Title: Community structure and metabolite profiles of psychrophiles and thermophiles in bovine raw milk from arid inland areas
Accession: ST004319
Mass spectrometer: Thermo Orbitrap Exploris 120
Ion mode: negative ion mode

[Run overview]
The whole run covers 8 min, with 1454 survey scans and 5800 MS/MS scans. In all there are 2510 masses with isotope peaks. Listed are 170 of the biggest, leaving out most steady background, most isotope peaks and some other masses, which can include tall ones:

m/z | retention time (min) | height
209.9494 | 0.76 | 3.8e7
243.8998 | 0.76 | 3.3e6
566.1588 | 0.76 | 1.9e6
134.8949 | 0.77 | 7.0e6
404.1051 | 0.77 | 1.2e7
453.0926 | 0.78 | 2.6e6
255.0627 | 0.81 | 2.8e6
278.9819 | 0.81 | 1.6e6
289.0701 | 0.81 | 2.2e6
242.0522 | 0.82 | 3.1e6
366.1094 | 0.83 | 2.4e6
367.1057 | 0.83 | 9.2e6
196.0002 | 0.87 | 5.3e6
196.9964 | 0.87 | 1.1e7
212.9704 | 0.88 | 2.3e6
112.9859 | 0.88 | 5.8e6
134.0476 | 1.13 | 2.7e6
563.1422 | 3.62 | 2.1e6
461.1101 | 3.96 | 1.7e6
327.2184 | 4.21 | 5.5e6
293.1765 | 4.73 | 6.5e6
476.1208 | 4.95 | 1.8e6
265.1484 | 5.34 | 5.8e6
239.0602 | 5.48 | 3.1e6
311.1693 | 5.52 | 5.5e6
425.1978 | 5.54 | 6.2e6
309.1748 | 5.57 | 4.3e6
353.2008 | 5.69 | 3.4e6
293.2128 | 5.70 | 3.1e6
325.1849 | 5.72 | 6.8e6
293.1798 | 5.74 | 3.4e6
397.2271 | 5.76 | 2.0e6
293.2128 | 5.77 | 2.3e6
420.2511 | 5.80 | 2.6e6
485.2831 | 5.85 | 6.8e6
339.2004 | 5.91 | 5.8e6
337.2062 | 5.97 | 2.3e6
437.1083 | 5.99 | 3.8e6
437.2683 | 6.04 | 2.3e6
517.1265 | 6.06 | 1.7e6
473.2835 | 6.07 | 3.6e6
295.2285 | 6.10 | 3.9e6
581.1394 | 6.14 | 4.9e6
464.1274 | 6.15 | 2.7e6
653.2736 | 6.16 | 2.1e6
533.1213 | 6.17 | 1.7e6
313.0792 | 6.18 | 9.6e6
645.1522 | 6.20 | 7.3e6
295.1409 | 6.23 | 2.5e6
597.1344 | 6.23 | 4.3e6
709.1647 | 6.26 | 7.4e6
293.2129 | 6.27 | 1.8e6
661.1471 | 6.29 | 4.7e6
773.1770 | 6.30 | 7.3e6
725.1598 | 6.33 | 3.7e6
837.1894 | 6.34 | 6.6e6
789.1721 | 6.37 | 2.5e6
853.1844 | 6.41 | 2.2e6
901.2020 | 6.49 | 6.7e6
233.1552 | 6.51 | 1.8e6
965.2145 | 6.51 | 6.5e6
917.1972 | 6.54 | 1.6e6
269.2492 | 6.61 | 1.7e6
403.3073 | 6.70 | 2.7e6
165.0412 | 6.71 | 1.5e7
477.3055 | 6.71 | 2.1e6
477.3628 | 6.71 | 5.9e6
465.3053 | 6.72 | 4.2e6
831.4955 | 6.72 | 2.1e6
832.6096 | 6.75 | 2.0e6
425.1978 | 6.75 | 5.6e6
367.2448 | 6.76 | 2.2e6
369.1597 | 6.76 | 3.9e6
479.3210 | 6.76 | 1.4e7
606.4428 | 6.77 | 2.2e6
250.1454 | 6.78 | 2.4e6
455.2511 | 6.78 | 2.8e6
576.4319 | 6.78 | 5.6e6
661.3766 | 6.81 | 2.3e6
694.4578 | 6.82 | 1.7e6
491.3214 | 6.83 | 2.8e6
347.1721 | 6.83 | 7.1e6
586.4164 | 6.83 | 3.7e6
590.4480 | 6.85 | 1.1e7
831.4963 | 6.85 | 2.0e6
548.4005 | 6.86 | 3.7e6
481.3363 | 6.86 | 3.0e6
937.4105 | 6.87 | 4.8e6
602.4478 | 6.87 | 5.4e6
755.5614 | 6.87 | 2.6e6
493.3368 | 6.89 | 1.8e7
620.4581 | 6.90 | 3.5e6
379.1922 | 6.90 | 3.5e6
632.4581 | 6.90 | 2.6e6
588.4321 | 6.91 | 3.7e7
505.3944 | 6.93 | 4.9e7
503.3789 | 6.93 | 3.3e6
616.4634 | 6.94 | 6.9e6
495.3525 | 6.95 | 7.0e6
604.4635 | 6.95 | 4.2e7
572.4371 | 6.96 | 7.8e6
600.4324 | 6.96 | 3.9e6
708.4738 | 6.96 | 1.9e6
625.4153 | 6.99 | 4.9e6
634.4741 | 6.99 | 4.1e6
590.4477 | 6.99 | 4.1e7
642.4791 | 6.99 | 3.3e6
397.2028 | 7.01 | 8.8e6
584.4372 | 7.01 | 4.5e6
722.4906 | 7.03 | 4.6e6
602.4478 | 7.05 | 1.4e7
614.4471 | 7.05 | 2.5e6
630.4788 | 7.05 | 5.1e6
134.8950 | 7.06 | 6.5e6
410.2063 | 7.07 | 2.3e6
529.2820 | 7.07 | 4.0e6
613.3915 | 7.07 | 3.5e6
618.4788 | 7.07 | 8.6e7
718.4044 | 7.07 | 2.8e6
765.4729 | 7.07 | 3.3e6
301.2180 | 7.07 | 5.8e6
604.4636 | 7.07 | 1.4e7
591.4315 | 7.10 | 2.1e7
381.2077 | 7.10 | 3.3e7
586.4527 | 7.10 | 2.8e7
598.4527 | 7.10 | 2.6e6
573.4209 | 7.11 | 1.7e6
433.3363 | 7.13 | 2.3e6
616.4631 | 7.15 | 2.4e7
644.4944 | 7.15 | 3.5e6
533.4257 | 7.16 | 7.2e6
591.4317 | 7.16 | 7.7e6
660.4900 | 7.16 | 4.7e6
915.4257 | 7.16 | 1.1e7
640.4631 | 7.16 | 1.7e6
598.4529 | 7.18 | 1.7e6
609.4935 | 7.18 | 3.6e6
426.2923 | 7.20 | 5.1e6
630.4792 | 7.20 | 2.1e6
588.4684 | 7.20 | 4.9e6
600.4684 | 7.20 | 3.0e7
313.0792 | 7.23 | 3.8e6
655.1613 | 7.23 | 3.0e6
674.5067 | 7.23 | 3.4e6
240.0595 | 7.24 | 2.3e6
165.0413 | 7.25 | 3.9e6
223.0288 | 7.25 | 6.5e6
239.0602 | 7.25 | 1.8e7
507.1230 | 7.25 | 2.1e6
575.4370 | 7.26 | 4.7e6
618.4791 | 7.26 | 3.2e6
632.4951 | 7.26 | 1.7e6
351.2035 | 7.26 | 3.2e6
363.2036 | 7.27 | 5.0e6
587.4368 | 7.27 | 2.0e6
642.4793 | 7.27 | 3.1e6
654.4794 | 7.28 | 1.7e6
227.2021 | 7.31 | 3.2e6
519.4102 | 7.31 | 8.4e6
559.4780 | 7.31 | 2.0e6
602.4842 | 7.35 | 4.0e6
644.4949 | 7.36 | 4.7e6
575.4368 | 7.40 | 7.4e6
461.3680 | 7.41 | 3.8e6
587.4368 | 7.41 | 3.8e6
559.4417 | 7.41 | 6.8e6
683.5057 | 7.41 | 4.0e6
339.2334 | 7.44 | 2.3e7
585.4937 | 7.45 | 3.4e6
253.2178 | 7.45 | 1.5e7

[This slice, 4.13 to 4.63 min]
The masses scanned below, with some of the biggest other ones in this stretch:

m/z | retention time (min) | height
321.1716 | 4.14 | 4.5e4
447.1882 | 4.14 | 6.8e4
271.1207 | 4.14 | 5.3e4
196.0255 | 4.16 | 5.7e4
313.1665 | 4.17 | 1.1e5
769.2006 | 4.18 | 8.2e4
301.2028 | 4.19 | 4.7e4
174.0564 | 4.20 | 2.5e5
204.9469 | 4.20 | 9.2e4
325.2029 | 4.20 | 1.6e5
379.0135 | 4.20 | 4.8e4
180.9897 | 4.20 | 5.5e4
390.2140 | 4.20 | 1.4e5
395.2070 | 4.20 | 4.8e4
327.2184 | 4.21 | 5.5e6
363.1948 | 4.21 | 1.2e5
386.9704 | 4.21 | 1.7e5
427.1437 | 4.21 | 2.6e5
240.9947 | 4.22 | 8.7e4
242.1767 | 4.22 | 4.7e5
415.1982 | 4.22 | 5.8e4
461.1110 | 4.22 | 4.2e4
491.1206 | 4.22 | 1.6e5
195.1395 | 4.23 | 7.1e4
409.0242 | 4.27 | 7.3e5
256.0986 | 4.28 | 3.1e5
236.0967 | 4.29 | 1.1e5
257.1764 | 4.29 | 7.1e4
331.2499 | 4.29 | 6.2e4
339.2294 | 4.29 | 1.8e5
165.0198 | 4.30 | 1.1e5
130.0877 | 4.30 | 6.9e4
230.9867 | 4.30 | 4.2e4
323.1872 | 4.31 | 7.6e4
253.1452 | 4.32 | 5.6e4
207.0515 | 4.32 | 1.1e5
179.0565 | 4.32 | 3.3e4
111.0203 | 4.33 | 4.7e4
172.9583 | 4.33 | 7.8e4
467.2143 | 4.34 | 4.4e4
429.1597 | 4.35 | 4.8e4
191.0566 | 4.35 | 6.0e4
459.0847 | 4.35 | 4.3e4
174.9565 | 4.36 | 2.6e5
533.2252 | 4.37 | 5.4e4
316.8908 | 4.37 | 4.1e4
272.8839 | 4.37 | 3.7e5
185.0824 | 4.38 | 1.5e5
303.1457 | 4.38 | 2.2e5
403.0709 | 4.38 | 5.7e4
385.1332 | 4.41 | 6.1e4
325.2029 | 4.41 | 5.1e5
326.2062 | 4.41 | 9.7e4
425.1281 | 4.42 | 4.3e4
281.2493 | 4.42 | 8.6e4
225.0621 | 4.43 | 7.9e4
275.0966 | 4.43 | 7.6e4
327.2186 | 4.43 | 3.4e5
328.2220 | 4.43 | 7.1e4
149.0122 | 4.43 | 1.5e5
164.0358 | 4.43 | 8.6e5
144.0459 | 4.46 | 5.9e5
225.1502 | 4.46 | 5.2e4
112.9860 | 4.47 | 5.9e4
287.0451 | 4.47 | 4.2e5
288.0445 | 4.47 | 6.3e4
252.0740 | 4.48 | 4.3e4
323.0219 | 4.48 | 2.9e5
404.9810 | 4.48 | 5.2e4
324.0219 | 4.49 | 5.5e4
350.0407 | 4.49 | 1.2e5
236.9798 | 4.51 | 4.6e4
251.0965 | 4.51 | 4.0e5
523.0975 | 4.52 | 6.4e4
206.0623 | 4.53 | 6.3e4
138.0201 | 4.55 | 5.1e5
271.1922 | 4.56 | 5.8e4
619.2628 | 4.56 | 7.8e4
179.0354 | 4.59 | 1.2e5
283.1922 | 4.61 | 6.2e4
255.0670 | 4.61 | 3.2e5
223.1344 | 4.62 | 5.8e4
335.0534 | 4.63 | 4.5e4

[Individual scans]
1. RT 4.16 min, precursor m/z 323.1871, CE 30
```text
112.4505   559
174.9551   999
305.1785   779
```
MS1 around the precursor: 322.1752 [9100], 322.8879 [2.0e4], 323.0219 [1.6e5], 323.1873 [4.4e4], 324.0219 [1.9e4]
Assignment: Tentative composition C18H27O5-. A better scan would help confirm this. Much of the strong signal is not assigned to this ion. The spectrum may be mixed.

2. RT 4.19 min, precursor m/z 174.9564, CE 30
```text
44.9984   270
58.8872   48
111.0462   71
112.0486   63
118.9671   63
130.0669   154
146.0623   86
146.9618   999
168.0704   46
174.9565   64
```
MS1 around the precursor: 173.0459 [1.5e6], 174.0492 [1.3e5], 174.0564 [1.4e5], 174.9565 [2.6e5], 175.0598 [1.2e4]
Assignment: Neutral losses: CO to 146.9618.

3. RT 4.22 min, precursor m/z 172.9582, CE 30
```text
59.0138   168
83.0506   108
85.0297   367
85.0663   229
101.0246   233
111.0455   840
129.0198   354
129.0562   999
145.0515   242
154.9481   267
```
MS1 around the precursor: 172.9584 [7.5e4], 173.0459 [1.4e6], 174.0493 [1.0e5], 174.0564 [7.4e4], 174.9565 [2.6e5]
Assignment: No confident match or formula. The spectrum may be mixed.

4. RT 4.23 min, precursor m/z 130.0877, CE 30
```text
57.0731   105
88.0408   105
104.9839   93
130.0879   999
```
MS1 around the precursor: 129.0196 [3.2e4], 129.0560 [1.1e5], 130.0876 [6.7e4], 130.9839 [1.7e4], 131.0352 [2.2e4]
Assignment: Likely formula C6H13NO2 ([M-H]-, ion C6H12NO2-).

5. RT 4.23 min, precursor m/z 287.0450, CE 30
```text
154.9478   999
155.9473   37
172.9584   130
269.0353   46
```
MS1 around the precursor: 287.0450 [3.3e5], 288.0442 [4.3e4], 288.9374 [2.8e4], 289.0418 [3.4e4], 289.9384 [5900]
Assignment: Reads as inorganic or metal-containing ion. Confidence 0.80.

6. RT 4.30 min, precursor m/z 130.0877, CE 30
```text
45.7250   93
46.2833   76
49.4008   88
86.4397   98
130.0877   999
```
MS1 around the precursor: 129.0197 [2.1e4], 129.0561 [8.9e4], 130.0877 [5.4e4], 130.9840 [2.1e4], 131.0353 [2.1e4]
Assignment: The ion is C6H12NO2-. A better scan would help confirm this.

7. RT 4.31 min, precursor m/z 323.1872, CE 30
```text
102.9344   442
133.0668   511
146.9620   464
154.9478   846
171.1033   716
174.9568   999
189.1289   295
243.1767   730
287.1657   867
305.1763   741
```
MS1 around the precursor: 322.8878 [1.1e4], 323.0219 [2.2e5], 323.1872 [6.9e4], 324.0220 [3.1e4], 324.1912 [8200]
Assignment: Tentative composition C18H27O5-. Confidence 0.84. The spectrum may be mixed.
Peak formulas, by exact mass:
133.0668 C9H9O-
171.1033 C9H15O3-
189.1289 C13H17O-
243.1767 C17H23O- (loss of CH4O4)
287.1657 C18H23O3- (loss of 2 H2O)
305.1763 C18H25O4- (loss of H2O)

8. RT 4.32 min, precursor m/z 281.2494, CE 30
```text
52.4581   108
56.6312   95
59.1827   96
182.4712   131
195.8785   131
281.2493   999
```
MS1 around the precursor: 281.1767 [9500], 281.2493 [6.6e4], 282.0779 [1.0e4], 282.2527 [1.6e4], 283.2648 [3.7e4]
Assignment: The ion is C18H33O2-. A better scan would help confirm this.

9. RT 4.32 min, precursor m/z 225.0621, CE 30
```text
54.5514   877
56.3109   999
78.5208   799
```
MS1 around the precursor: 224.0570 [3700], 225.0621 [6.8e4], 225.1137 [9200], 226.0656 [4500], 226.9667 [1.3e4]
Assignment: The ion is C7H13O8-. A better scan would help confirm this. Much of the strong signal is not assigned to this ion.

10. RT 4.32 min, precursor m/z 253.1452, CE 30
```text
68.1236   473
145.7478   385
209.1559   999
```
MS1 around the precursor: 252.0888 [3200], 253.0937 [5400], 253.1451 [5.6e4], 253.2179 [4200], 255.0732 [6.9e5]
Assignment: Likely formula C14H22O4 ([M-H]-, ion C14H21O4-). A better scan would help confirm this. Confidence 0.78.
Peak formulas, by exact mass:
209.1559 C13H21O2- (loss of CO2)
Possible structures for C14H22O4 [M-H]- (probability):
C=C1C(=O)OC(CCCCCCCC)C1C(=O)O (38%)
other (62%)

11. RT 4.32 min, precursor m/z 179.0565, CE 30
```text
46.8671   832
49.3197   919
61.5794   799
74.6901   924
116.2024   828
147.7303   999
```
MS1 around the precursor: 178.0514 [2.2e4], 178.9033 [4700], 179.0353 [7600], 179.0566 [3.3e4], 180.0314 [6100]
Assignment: The ion is C6H11O6-. A better scan would help confirm this. Much of the strong signal is not assigned to this ion.

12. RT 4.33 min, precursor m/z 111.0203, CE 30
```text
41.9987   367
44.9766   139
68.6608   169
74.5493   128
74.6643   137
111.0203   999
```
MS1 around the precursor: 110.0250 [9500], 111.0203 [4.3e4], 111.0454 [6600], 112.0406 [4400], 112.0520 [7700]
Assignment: The ion is C4H3N2O2-. A better scan would help confirm this.

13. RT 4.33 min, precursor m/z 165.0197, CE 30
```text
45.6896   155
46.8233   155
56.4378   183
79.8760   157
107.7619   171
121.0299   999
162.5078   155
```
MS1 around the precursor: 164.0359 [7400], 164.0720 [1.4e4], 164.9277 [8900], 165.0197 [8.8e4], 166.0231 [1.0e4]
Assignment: Likely formula C8H6O4 ([M-H]-, ion C8H5O4-). Confidence 0.97.
Peak formulas, by exact mass:
121.0299 C7H5O2- (loss of CO2)

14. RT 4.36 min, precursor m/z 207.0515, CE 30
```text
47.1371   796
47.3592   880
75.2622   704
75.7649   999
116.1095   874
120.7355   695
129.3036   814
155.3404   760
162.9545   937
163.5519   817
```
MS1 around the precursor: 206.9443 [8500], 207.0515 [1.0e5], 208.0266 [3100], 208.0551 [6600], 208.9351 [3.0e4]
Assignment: The ion is C7H11O7-. A better scan would help confirm this. Much of the strong signal is not assigned to this ion.

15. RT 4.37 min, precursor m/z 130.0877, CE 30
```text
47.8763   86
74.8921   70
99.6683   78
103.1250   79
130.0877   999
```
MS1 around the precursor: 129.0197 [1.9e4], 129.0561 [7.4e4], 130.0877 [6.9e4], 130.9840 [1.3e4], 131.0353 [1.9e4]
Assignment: The ion is C6H12NO2-. A better scan would help confirm this.

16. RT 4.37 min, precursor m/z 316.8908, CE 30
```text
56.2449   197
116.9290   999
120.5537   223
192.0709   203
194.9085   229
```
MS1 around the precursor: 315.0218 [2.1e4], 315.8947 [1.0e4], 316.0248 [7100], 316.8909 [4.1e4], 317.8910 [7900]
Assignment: Reads as inorganic or metal-containing ion. A better scan would help confirm this. Confidence 0.78.

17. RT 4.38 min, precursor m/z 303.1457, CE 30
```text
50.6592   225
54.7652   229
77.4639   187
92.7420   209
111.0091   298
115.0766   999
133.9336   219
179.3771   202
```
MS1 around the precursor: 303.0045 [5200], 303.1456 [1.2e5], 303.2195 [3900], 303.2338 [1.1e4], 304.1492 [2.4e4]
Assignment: Tentative composition C14H23O7-. Confidence 0.73.
Peak formulas, by exact mass:
111.0091 C5H3O3-
115.0766 C6H11O2-
Possible structures for C14H24O7 [M-H]- (probability):
1,3-Dibutyl citrate, CCCCOC(=O)CC(O)(CC(=O)OCCCC)C(=O)O (14%)
5-butoxy-3-butoxycarbonyl-3-hydroxy-5-oxopentanoic acid, CCCCOC(=O)CC(O)(CC(=O)O)C(=O)OCCCC (5%)
other (81%)

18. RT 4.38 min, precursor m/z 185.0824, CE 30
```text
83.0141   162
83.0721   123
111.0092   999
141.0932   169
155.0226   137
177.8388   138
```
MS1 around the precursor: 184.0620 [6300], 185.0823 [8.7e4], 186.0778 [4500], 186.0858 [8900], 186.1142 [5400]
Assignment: Likely formula C9H14O4 ([M-H]-, ion C9H13O4-). Confidence 0.90.
Peak formulas, by exact mass:
83.0141 C4H3O2-
111.0092 C5H3O3- (loss of C4H10O)
141.0932 C8H13O2- (loss of CO2)

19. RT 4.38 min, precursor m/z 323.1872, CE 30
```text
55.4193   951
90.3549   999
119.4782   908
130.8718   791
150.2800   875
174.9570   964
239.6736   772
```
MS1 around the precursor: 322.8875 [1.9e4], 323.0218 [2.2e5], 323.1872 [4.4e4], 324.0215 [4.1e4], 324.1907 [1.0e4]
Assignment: Tentative composition C18H27O5-. A better scan would help confirm this. Much of the strong signal is not assigned to this ion. The spectrum may be mixed.

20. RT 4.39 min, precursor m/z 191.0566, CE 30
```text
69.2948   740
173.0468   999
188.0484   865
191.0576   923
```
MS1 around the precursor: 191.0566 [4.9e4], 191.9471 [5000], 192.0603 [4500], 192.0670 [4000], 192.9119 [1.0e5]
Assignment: The ion is C7H11O6-. A better scan would help confirm this.

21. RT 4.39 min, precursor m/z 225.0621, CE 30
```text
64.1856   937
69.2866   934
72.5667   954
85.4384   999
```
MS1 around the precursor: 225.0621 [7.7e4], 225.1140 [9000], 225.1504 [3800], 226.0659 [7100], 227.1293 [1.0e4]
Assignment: The ion is C7H13O8-. A better scan would help confirm this. Much of the strong signal is not assigned to this ion.

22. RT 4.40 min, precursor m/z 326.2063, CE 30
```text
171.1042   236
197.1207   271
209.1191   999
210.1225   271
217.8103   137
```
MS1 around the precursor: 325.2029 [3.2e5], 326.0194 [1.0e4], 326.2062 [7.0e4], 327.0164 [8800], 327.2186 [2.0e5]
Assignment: Tentative composition C18H29O5-. The selected precursor is its M+1 isotope peak. Confidence 0.85.

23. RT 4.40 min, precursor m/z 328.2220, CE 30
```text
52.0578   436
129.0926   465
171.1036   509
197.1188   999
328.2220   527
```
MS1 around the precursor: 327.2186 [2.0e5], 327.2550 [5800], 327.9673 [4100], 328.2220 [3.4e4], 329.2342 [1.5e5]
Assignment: The ion is C18H31O5-. The selected precursor is its M+1 isotope peak. Confidence 0.94.

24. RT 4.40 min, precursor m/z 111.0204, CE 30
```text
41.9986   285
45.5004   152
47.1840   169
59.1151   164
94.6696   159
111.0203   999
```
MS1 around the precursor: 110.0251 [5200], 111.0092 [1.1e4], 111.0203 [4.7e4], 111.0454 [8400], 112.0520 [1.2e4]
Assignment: The ion is C4H3N2O2-. A better scan would help confirm this.

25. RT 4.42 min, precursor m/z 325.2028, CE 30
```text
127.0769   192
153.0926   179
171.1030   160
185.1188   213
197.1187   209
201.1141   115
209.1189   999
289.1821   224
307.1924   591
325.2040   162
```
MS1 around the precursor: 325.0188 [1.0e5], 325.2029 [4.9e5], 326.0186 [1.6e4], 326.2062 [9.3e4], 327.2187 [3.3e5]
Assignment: Likely formula C18H30O5 ([M-H]-, ion C18H29O5-). Confidence 0.95.
Peak formulas, by exact mass:
127.0769 C7H11O2-
153.0926 C9H13O2-
171.1030 C9H15O3-
185.1188 C10H17O3-
197.1187 C11H17O3-
201.1141 C10H17O4-
209.1189 C12H17O3-
289.1821 C18H25O3- (loss of 2 H2O)
307.1924 C18H27O4- (loss of H2O)
325.2040 precursor

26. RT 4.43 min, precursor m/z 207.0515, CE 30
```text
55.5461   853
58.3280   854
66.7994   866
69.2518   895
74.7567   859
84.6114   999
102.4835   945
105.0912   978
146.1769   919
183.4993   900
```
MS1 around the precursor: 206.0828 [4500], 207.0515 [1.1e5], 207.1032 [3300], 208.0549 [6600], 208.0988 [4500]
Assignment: The ion is C7H11O7-. A better scan would help confirm this. Much of the strong signal is not assigned to this ion.

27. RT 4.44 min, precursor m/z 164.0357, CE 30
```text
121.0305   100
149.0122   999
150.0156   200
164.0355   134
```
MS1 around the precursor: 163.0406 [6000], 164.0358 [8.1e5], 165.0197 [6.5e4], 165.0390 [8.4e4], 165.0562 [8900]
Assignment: Likely formula C8H7NO3 ([M-H]-, ion C8H6NO3-). Confidence 0.93.
Peak formulas, by exact mass:
121.0305 C7H5O2- (loss of HNCO)
164.0355 precursor

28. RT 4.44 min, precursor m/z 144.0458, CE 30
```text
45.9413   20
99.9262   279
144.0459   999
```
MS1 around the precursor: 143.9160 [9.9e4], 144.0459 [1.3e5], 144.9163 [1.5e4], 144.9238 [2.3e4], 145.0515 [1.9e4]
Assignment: The ion is C9H6NO-. A better scan would help confirm this.

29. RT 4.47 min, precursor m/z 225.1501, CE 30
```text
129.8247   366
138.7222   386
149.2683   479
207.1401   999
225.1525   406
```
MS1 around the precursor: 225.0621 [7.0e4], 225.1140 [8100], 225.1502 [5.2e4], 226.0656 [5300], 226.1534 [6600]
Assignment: The ion is C13H21O3-. A better scan would help confirm this. The spectrum may be mixed.

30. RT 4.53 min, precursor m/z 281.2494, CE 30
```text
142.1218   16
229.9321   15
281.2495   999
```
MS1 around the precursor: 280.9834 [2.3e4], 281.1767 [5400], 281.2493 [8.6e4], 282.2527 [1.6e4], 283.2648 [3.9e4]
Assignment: The ion is C18H33O2-. A better scan would help confirm this.

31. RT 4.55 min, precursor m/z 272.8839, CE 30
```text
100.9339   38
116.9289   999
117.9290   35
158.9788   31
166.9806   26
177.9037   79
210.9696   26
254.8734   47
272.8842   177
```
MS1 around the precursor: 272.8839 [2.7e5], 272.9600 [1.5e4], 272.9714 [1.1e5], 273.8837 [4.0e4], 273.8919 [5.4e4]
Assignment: Reads as inorganic or metal-containing ion. Confidence 0.80.

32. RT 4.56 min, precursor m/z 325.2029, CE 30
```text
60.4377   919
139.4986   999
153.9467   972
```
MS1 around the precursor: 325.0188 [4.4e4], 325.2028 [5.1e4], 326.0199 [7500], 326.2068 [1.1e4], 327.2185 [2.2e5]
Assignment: The ion is C18H29O5-. A better scan would help confirm this. Much of the strong signal is not assigned to this ion.

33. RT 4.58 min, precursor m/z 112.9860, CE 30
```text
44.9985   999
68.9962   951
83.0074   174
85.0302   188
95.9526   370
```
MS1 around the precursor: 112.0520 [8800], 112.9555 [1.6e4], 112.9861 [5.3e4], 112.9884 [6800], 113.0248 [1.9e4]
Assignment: The ion is C2F3O2-. Much of the strong signal is not assigned to this ion.

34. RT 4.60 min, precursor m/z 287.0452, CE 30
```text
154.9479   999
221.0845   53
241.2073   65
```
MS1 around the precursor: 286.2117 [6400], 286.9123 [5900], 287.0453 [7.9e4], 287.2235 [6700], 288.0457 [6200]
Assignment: Reads as inorganic or metal-containing ion. A better scan would help confirm this. Confidence 0.78.

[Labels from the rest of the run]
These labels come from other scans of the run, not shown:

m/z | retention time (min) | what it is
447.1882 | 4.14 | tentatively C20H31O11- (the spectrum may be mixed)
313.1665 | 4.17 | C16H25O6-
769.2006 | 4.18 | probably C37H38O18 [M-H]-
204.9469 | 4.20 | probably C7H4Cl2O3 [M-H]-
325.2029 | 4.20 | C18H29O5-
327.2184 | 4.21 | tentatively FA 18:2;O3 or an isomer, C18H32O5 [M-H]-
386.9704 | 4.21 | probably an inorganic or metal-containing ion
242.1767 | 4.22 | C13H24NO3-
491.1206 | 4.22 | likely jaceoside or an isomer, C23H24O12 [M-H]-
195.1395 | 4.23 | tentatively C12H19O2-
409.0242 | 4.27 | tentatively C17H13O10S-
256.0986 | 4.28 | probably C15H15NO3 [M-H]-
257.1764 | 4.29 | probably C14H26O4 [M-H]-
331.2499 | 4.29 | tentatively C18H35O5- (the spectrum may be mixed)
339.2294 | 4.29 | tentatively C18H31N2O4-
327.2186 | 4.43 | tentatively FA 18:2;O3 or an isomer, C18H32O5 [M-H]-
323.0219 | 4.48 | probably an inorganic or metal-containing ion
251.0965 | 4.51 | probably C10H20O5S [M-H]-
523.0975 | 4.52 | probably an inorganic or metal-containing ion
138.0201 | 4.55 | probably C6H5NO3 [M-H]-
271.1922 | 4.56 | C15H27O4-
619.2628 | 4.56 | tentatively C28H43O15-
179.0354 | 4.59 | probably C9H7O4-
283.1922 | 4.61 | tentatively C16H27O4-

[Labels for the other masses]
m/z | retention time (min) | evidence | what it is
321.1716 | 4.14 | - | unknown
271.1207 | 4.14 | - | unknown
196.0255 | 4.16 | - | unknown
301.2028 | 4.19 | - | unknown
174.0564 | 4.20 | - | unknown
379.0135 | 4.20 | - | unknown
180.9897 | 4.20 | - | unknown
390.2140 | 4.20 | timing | probably [M+NO3]- of the molecule that gives 327.2184 (tentatively FA 18:2;O3 or an isomer)
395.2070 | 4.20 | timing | probably [M-H+HCOONa]- of the molecule that gives 327.2184 (tentatively FA 18:2;O3 or an isomer)
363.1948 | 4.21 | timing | probably [M+Cl]- of the molecule that gives 327.2184 (tentatively FA 18:2;O3 or an isomer)
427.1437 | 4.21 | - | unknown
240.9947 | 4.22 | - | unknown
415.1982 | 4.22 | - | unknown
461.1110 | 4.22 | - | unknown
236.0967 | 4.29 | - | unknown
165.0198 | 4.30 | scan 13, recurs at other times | probably C8H6O4 [M-H]- (perhaps background, or a peak's tail)
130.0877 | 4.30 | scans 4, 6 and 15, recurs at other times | probably C6H13NO2 [M-H]- (perhaps background, or a peak's tail)
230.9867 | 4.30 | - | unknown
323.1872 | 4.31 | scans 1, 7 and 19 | tentatively C18H27O5- (the spectrum may be mixed)
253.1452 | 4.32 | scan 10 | probably C14H22O4 [M-H]-
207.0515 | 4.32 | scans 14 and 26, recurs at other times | probably C7H11O7- (the spectrum may be mixed) (perhaps background, or a peak's tail)
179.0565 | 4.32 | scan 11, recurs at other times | probably C6H11O6- (the spectrum may be mixed) (perhaps background, or a peak's tail)
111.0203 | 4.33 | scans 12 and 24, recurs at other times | probably C4H3N2O2- (perhaps background, or a peak's tail)
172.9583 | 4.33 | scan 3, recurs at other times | unknown (perhaps background, or a peak's tail)
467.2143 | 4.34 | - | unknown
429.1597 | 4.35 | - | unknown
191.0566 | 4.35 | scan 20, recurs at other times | probably C7H11O6- (perhaps background, or a peak's tail)
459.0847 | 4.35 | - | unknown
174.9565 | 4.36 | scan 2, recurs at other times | unknown (perhaps background, or a peak's tail)
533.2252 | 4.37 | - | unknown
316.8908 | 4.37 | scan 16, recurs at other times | probably an inorganic or metal-containing ion (perhaps background, or a peak's tail)
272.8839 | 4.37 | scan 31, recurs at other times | probably an inorganic or metal-containing ion (perhaps background, or a peak's tail)
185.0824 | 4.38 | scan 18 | probably C9H14O4 [M-H]-
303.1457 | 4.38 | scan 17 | tentatively C14H23O7-
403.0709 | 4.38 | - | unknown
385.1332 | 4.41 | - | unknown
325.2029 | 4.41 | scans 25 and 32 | probably C18H30O5 [M-H]-
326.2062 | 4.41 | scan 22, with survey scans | probably an isotope peak of 325.2029
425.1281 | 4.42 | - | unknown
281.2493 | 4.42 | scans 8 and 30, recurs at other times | probably C18H33O2- (perhaps background, or a peak's tail)
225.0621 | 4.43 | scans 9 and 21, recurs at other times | probably C7H13O8- (the spectrum may be mixed) (perhaps background, or a peak's tail)
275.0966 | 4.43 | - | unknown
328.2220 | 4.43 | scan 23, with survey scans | probably an isotope peak of 327.2186
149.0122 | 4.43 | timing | probably an in-source fragment of the molecule that gives 164.0358 (C8H7NO3)
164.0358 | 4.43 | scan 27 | probably C8H7NO3 [M-H]-
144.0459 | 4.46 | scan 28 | probably C9H6NO-
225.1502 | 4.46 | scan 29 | probably C13H21O3- (the spectrum may be mixed)
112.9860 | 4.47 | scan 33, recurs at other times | probably C2F3O2- (the spectrum may be mixed) (perhaps background, or a peak's tail)
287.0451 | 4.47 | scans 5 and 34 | probably an inorganic or metal-containing ion
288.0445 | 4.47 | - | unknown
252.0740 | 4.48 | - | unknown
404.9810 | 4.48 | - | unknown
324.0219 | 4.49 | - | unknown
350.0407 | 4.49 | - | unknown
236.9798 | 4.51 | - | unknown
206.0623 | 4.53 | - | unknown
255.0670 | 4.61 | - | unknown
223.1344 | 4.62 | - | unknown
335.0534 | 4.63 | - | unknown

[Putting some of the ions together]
- At 4.21 min, 4 masses probably come from one molecule, tentatively FA 18:2;O3 or an isomer (C18H32O5): 327.2184 [M-H]-, 363.1948 [M+Cl]-, 390.2140 [M+NO3]- and 395.2070 [M-H+HCOONa]-.
- At 4.43 min, 2 masses probably come from one molecule, C8H7NO3: 164.0358 [M-H]- and 149.0122 fragment.